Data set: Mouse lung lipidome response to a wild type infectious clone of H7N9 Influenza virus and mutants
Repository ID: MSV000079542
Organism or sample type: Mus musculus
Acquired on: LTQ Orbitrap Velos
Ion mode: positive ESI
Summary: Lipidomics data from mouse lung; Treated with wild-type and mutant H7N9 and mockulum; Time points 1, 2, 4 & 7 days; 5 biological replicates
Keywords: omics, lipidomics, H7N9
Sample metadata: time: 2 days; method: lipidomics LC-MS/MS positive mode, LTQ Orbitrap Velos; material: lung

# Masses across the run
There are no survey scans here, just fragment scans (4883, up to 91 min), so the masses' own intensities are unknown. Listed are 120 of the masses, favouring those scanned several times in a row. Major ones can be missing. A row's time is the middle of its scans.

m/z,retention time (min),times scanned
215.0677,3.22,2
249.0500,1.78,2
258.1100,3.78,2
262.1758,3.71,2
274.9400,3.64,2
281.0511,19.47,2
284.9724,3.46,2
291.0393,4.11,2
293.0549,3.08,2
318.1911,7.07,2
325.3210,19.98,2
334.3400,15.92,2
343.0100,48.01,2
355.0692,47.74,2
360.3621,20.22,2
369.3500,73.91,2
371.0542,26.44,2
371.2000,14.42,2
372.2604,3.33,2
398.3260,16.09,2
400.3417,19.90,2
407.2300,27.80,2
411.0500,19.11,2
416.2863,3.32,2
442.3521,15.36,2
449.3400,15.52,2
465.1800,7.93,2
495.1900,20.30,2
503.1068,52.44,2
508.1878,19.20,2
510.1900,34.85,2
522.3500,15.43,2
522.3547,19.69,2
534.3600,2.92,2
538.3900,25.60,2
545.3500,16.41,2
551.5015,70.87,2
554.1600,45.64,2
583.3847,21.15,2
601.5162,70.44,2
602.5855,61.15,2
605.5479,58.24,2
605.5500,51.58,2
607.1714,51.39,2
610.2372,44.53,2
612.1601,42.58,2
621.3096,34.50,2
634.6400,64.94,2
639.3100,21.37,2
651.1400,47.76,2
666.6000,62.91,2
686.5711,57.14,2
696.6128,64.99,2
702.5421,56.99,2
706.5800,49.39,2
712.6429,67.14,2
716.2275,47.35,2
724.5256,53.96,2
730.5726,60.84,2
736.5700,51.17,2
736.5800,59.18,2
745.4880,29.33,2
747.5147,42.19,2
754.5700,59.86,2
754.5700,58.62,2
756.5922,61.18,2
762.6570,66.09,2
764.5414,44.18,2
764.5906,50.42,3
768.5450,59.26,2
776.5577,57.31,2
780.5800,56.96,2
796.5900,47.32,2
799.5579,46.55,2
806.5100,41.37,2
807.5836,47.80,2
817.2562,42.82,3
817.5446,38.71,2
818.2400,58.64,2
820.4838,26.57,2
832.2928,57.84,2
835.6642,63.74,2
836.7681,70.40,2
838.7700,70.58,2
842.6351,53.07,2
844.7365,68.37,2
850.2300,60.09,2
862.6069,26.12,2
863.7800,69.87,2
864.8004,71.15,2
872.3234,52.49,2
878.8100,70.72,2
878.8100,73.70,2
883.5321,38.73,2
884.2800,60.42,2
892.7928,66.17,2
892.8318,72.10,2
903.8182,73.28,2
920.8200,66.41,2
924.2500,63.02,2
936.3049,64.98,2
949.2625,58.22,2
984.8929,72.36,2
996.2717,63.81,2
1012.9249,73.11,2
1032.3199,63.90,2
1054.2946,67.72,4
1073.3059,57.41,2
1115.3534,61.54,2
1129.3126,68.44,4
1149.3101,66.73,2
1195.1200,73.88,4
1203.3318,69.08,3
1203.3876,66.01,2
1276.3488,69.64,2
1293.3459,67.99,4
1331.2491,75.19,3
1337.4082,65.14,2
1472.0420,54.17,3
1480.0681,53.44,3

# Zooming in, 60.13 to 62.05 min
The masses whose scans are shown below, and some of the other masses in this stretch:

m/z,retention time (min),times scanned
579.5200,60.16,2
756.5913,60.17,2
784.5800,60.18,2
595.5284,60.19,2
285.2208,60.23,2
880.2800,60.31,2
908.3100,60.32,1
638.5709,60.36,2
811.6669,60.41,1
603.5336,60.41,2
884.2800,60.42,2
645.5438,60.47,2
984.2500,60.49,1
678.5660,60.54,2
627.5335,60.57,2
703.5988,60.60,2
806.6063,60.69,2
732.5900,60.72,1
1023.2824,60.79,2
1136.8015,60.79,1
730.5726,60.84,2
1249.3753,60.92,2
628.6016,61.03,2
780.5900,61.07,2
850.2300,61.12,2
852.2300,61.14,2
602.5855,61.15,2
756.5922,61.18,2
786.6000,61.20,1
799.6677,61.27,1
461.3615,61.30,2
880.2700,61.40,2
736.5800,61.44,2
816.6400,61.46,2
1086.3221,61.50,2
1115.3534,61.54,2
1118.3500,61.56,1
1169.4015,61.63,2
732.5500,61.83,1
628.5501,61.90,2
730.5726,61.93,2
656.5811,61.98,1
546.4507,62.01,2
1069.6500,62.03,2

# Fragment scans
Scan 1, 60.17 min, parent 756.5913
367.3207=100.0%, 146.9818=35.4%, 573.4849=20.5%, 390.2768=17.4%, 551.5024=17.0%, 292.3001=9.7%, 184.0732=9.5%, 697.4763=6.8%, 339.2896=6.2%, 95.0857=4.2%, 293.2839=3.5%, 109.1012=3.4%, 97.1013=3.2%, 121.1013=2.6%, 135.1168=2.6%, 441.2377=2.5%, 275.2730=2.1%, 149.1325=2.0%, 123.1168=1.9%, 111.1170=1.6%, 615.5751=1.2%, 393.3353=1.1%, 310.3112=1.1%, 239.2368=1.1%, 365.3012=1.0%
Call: Composition C43H83NO7P+; not identified further. Confidence 0.99. Likely class: Glycerophospholipids.
Assigned peaks:
  95.0857 C7H11+
  184.0732 C5H15NO4P+
  292.3001 C20H38N+
  339.2896 C21H39O3+
  367.3207 C23H43O3+
  390.2768 C20H41NO4P+
  551.5024 C35H67O4+
  573.4849 C37H65O4+

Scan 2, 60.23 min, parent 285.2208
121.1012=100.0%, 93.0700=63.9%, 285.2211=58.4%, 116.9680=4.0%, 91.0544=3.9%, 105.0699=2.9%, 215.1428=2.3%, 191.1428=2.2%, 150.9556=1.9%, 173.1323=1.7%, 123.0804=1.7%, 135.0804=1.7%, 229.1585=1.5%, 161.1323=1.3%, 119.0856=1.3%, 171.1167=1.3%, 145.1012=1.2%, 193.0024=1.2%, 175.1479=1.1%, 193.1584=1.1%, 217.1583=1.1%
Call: Composition C20H29O+; not identified further. Confidence 0.99. Likely class: Prenol lipids.
Assigned peaks:
  93.0700 C7H9+
  121.1012 C9H13+
  285.2211 precursor

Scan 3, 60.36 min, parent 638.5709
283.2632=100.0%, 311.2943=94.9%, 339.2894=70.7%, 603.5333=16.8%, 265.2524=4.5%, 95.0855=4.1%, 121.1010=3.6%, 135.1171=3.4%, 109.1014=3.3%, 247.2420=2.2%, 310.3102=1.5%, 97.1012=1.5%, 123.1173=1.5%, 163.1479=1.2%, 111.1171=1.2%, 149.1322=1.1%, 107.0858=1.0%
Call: [M+NH4]+ of DG 18:1_18:1, C39H72O5 (rule-based lipid annotation).
Assigned peaks:
  95.0855 C7H11+
  265.2524 C18H33O+
  283.2632 C18H35O2+
  311.2943 C20H39O2+
  339.2894 C21H39O3+
  603.5333 C39H71O4+ loss of H2O + NH3

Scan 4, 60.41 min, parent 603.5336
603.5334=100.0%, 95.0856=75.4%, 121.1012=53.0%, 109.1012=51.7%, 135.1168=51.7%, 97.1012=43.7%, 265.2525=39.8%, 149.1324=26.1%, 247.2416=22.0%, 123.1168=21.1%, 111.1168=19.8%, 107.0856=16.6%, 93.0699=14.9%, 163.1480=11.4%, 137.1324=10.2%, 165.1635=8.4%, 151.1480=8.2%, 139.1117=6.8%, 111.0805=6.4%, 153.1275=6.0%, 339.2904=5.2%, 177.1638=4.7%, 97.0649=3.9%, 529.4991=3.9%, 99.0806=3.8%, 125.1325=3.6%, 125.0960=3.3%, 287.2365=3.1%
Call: Comes out with scan 3, and together they fit one molecule, C39H72O5, as [M+NH4]+ there and [M+H-H2O]+ here. The ion is then C39H71O4+.
Assigned peaks:
  93.0699 C7H9+
  95.0856 C7H11+
  97.0649 C6H9O+
  97.1012 C7H13+
  99.0806 C6H11O+
  107.0856 C8H11+
  109.1012 C8H13+
  111.0805 C7H11O+
  111.1168 C8H15+
  121.1012 C9H13+
  123.1168 C9H15+
  125.0960 C8H13O+
  125.1325 C9H17+
  135.1168 C10H15+
  137.1324 C10H17+
  139.1117 C9H15O+
  149.1324 C11H17+
  151.1480 C11H19+
  153.1275 C10H17O+
  163.1480 C12H19+
  165.1635 C12H21+
  177.1638 C13H21+
  247.2416 C18H31+
  265.2525 C18H33O+
  287.2365 C20H31O+
  339.2904 C21H39O3+
  529.4991 C36H65O2+ loss of C3H6O2
  603.5334 precursor

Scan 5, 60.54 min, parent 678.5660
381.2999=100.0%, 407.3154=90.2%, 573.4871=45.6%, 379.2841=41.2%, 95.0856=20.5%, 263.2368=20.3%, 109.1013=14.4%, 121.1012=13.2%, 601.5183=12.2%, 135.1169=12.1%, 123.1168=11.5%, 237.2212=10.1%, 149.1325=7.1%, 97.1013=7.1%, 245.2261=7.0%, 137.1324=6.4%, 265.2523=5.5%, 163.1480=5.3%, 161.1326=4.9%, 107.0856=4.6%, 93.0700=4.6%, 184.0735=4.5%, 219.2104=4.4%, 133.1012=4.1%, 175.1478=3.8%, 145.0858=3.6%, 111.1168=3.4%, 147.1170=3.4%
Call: Tentative composition C41H76NO6+.
Assigned peaks:
  93.0700 C7H9+
  95.0856 C7H11+
  97.1013 C7H13+
  107.0856 C8H11+
  109.1013 C8H13+
  121.1012 C9H13+
  123.1168 C9H15+
  133.1012 C10H13+
  135.1169 C10H15+
  137.1324 C10H17+
  149.1325 C11H17+
  161.1326 C12H17+
  163.1480 C12H19+
  219.2104 C16H27+
  237.2212 C16H29O+
  245.2261 C18H29+
  263.2368 C18H31O+
  265.2523 C18H33O+
  379.2841 C23H39O4+
  381.2999 C23H41O4+
  407.3154 C25H43O4+
  573.4871 C37H65O4+
  601.5183 C39H69O4+ loss of C2H7NO2

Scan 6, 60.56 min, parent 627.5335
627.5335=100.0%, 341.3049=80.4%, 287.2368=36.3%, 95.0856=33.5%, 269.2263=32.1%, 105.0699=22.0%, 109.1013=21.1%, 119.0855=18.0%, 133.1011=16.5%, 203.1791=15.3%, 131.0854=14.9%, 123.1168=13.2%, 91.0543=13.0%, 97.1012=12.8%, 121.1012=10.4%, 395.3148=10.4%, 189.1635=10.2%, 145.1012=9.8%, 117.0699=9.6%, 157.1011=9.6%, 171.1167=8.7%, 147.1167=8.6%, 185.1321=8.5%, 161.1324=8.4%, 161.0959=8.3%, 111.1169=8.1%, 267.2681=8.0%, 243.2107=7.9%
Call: Likely formula C41H72O5 ([M+H-H2O]+, ion C41H71O4+). Confidence 0.93. Likely class: Glycerolipids.
Assigned peaks:
  91.0543 C7H7+
  95.0856 C7H11+
  97.1012 C7H13+
  105.0699 C8H9+
  109.1013 C8H13+
  111.1169 C8H15+
  117.0699 C9H9+
  119.0855 C9H11+
  121.1012 C9H13+
  123.1168 C9H15+
  131.0854 C10H11+
  133.1011 C10H13+
  145.1012 C11H13+
  147.1167 C11H15+
  157.1011 C12H13+
  161.0959 C11H13O+
  161.1324 C12H17+
  171.1167 C13H15+
  185.1321 C14H17+
  189.1635 C14H21+
  203.1791 C15H23+
  243.2107 C18H27+
  267.2681 C18H35O+
  269.2263 C20H29+
  287.2368 C20H31O+
  341.3049 C21H41O3+
  395.3148 C24H43O4+
  627.5335 precursor

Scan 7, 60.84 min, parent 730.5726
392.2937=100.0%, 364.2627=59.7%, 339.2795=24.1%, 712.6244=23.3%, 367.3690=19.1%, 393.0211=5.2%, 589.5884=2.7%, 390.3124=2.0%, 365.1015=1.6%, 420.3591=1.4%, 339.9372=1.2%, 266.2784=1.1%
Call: Composition C41H81NO7P+; not identified further. Confidence 0.94. Likely class: Glycerophospholipids. A better scan would help confirm this.

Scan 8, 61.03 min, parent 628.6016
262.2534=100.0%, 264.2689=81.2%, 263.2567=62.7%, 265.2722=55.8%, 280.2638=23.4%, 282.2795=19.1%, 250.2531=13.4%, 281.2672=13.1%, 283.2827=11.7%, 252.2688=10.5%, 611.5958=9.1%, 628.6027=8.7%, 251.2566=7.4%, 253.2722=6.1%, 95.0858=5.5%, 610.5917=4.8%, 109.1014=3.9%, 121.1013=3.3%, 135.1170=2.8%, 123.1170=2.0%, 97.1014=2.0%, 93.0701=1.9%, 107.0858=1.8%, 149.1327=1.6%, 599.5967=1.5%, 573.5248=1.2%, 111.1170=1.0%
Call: Fragments are those of a ceramide. Mass fits Cer 42:3;O2, C42H79NO3, as [M+H-H2O]+.
Assigned peaks:
  95.0858 C7H11+
  250.2531 C17H32N+
  252.2688 C17H34N+
  262.2534 C18H32N+
  264.2689 C18H34N+
  280.2638 C18H34NO+
  282.2795 C18H36NO+
  610.5917 C42H76NO+ loss of H2O
  628.6027 precursor

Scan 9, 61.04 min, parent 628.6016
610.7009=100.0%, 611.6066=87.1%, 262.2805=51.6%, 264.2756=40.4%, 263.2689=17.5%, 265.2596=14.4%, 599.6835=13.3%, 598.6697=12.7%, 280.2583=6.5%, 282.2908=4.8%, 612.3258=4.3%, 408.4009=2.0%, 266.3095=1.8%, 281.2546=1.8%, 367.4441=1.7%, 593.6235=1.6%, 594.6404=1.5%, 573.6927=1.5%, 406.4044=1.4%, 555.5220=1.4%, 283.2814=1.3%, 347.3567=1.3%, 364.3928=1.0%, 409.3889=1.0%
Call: Composition C42H78NO2+; not identified further. A better scan would help confirm this. Some main peaks are unassigned, so the spectrum may be mixed.

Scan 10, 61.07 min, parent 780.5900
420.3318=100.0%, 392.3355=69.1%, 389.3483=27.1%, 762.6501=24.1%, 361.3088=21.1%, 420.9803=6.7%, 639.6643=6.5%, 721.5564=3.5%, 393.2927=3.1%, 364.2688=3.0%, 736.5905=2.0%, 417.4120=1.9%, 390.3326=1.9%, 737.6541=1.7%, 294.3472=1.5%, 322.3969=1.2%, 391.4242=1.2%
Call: Tentative composition C45H83NO7P+. A better scan would help confirm this.

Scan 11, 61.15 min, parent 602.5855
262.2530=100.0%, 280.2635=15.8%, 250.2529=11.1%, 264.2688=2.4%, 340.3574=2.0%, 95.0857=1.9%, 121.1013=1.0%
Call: Composition C40H76NO2+; not identified further. Confidence 1.00. Likely class: Fatty Acyls.
Assigned peaks:
  250.2529 C17H32N+
  262.2530 C18H32N+
  280.2635 C18H34NO+

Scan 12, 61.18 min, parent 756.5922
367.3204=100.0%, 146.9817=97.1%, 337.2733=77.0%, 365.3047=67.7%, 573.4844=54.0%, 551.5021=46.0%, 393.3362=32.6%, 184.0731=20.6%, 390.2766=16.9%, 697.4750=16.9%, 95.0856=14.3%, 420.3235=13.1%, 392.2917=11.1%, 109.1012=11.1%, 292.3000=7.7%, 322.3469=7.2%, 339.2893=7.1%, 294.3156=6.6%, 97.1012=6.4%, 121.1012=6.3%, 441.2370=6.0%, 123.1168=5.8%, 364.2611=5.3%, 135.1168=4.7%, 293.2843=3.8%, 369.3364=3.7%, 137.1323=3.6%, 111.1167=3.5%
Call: Tentative composition C43H83NO7P+. Confidence 0.69.
Assigned peaks:
  95.0856 C7H11+
  97.1012 C7H13+
  109.1012 C8H13+
  121.1012 C9H13+
  123.1168 C9H15+
  135.1168 C10H15+
  184.0731 C5H15NO4P+
  292.3000 C20H38N+
  294.3156 C20H40N+
  322.3469 C22H44N+
  337.2733 C21H37O3+
  339.2893 C21H39O3+
  364.2611 C18H39NO4P+
  365.3047 C23H41O3+
  367.3204 C23H43O3+
  390.2766 C20H41NO4P+
  392.2917 C20H43NO4P+
  393.3362 C25H45O3+
  420.3235 C22H47NO4P+
  551.5021 C35H67O4+

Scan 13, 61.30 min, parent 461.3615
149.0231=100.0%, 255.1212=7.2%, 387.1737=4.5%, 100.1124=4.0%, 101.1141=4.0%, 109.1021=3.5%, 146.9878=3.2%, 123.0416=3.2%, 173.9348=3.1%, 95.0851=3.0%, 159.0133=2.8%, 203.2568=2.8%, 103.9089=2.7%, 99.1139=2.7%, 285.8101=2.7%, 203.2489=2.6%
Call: Likely formula C29H48O4 ([M+H]+, ion C29H49O4+). Confidence 0.90.
Assigned peaks:
  149.0231 C8H5O3+
Structure candidates for C29H48O4 [M+H]+, most likely first:
  1-O-decyl 2-O-undecyl benzene-1,2-dicarboxylate, CCCCCCCCCCCOC(=O)c1ccccc1C(=O)OCCCCCCCCCC, p=0.16
  2-henicosoxycarbonylbenzoic acid, CCCCCCCCCCCCCCCCCCCCCOC(=O)c1ccccc1C(=O)O, p=0.10
  2-O-heptan-2-yl 1-O-tetradecyl benzene-1,2-dicarboxylate, CCCCCCCCCCCCCCOC(=O)c1ccccc1C(=O)OC(C)CCCCC, p=0.03
  not listed, p=0.71

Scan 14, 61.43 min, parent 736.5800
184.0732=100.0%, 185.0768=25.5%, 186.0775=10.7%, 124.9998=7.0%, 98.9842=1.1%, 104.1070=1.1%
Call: A weak lead: PC O-32:0;O, C40H82NO8P, [M+H]+. Confidence 0.83.
Assigned peaks:
  124.9998 C2H6O4P+
  184.0732 C5H15NO4P+

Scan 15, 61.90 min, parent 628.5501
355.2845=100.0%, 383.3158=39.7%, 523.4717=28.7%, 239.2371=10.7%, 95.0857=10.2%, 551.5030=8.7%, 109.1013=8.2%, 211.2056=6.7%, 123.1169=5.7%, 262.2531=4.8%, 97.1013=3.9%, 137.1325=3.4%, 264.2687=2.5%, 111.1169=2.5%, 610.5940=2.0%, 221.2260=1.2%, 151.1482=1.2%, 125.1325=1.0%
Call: Likely formula C37H70O6 ([M+NH4]+, ion C37H74NO6+). Confidence 0.97. Likely class: Glycerolipids.
Assigned peaks:
  95.0857 C7H11+
  109.1013 C8H13+
  123.1169 C9H15+
  211.2056 C14H27O+
  239.2371 C16H31O+
  262.2531 C18H32N+
  355.2845 C21H39O4+
  383.3158 C23H43O4+
  523.4717 C33H63O4+
  551.5030 C35H67O4+ loss of C2H7NO2

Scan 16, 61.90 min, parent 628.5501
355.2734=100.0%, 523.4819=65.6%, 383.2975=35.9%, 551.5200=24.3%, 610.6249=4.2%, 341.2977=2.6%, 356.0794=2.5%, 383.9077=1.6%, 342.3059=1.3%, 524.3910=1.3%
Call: Composition C37H74NO6+; not identified further.

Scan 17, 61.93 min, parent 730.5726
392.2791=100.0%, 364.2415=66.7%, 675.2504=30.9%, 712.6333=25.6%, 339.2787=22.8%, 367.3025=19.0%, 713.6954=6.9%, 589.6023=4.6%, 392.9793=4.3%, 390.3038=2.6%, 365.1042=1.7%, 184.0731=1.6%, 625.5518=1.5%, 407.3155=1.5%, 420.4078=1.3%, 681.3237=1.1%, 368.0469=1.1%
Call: Composition C41H81NO7P+; not identified further. A better scan would help confirm this. Confidence 0.98.
Assigned peaks:
  392.2791 C23H38NO4+

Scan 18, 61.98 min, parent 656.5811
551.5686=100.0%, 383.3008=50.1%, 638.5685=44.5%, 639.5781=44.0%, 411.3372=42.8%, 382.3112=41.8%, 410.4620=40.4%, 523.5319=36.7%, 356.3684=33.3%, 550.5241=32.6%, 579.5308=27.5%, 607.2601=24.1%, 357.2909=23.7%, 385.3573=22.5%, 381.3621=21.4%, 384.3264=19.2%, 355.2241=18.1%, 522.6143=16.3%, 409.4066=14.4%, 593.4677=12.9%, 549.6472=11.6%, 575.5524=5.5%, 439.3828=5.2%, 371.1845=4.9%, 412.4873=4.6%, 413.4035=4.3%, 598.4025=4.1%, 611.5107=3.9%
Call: Tentative composition C39H78NO6+.

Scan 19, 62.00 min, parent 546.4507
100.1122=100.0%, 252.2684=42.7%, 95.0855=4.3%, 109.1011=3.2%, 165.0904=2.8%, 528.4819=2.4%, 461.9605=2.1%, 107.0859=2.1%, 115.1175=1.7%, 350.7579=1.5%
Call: Tentative composition C34H60NO4+. Confidence 0.58.
Assigned peaks:
  95.0855 C7H11+
  100.1122 C6H14N+
  252.2684 C17H34N+

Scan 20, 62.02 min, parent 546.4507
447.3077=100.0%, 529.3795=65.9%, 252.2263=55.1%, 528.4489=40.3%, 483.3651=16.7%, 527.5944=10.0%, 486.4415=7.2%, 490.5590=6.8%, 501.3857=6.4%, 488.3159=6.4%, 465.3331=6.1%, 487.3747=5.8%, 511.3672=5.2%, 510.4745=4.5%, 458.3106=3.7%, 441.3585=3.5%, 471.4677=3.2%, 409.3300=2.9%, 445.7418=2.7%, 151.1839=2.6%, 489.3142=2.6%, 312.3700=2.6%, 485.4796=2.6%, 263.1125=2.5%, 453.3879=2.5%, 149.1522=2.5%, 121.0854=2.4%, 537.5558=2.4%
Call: Composition C34H60NO4+; not identified further. A better scan would help confirm this. Some main peaks are unassigned, so the spectrum may be mixed.

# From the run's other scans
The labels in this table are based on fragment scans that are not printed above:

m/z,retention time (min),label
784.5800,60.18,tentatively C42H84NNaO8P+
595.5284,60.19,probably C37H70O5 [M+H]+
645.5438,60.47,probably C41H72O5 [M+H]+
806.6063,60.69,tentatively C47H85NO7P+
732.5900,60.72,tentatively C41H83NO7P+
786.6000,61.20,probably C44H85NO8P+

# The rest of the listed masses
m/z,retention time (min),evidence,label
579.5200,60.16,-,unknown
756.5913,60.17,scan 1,C43H83NO7P+
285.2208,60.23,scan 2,C20H29O+
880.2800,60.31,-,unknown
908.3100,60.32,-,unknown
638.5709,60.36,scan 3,"DG 18:1_18:1, C39H72O5 [M+NH4]+"
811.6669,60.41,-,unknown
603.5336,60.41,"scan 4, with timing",probably [M+H-H2O]+ of the molecule that gives 638.5709 (DG 18:1_18:1)
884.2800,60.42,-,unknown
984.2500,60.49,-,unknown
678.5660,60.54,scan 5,tentatively C41H76NO6+
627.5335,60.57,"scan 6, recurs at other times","probably C41H72O5 [M+H-H2O]+ (perhaps background, or a peak's tail)"
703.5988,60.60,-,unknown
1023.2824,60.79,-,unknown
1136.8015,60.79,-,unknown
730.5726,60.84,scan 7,probably C41H81NO7P+
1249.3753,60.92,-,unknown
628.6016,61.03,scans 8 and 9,"Cer 42:3;O2, C42H79NO3 [M+H-H2O]+"
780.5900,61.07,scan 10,tentatively C45H83NO7P+
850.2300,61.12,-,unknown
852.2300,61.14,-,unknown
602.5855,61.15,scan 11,C40H76NO2+
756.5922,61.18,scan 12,tentatively C43H83NO7P+
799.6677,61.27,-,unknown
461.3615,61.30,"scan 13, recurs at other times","probably C29H48O4 [M+H]+ (perhaps background, or a peak's tail)"
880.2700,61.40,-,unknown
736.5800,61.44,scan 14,"tentatively PC O-32:0;O, C40H82NO8P [M+H]+"
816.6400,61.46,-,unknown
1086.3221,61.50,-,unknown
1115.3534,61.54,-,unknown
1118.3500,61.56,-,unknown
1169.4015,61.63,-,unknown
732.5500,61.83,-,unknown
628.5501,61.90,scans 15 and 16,probably C37H70O6 [M+NH4]+
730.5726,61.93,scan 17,probably C41H81NO7P+
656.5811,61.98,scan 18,tentatively C39H78NO6+
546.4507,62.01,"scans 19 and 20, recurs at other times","tentatively C34H60NO4+ (perhaps background, or a peak's tail)"
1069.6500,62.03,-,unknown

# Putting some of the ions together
- At 60.36 min, 2 masses probably come from one molecule, DG 18:1_18:1 (C39H72O5): 638.5709 [M+NH4]+ and 603.5336 [M+H-H2O]+.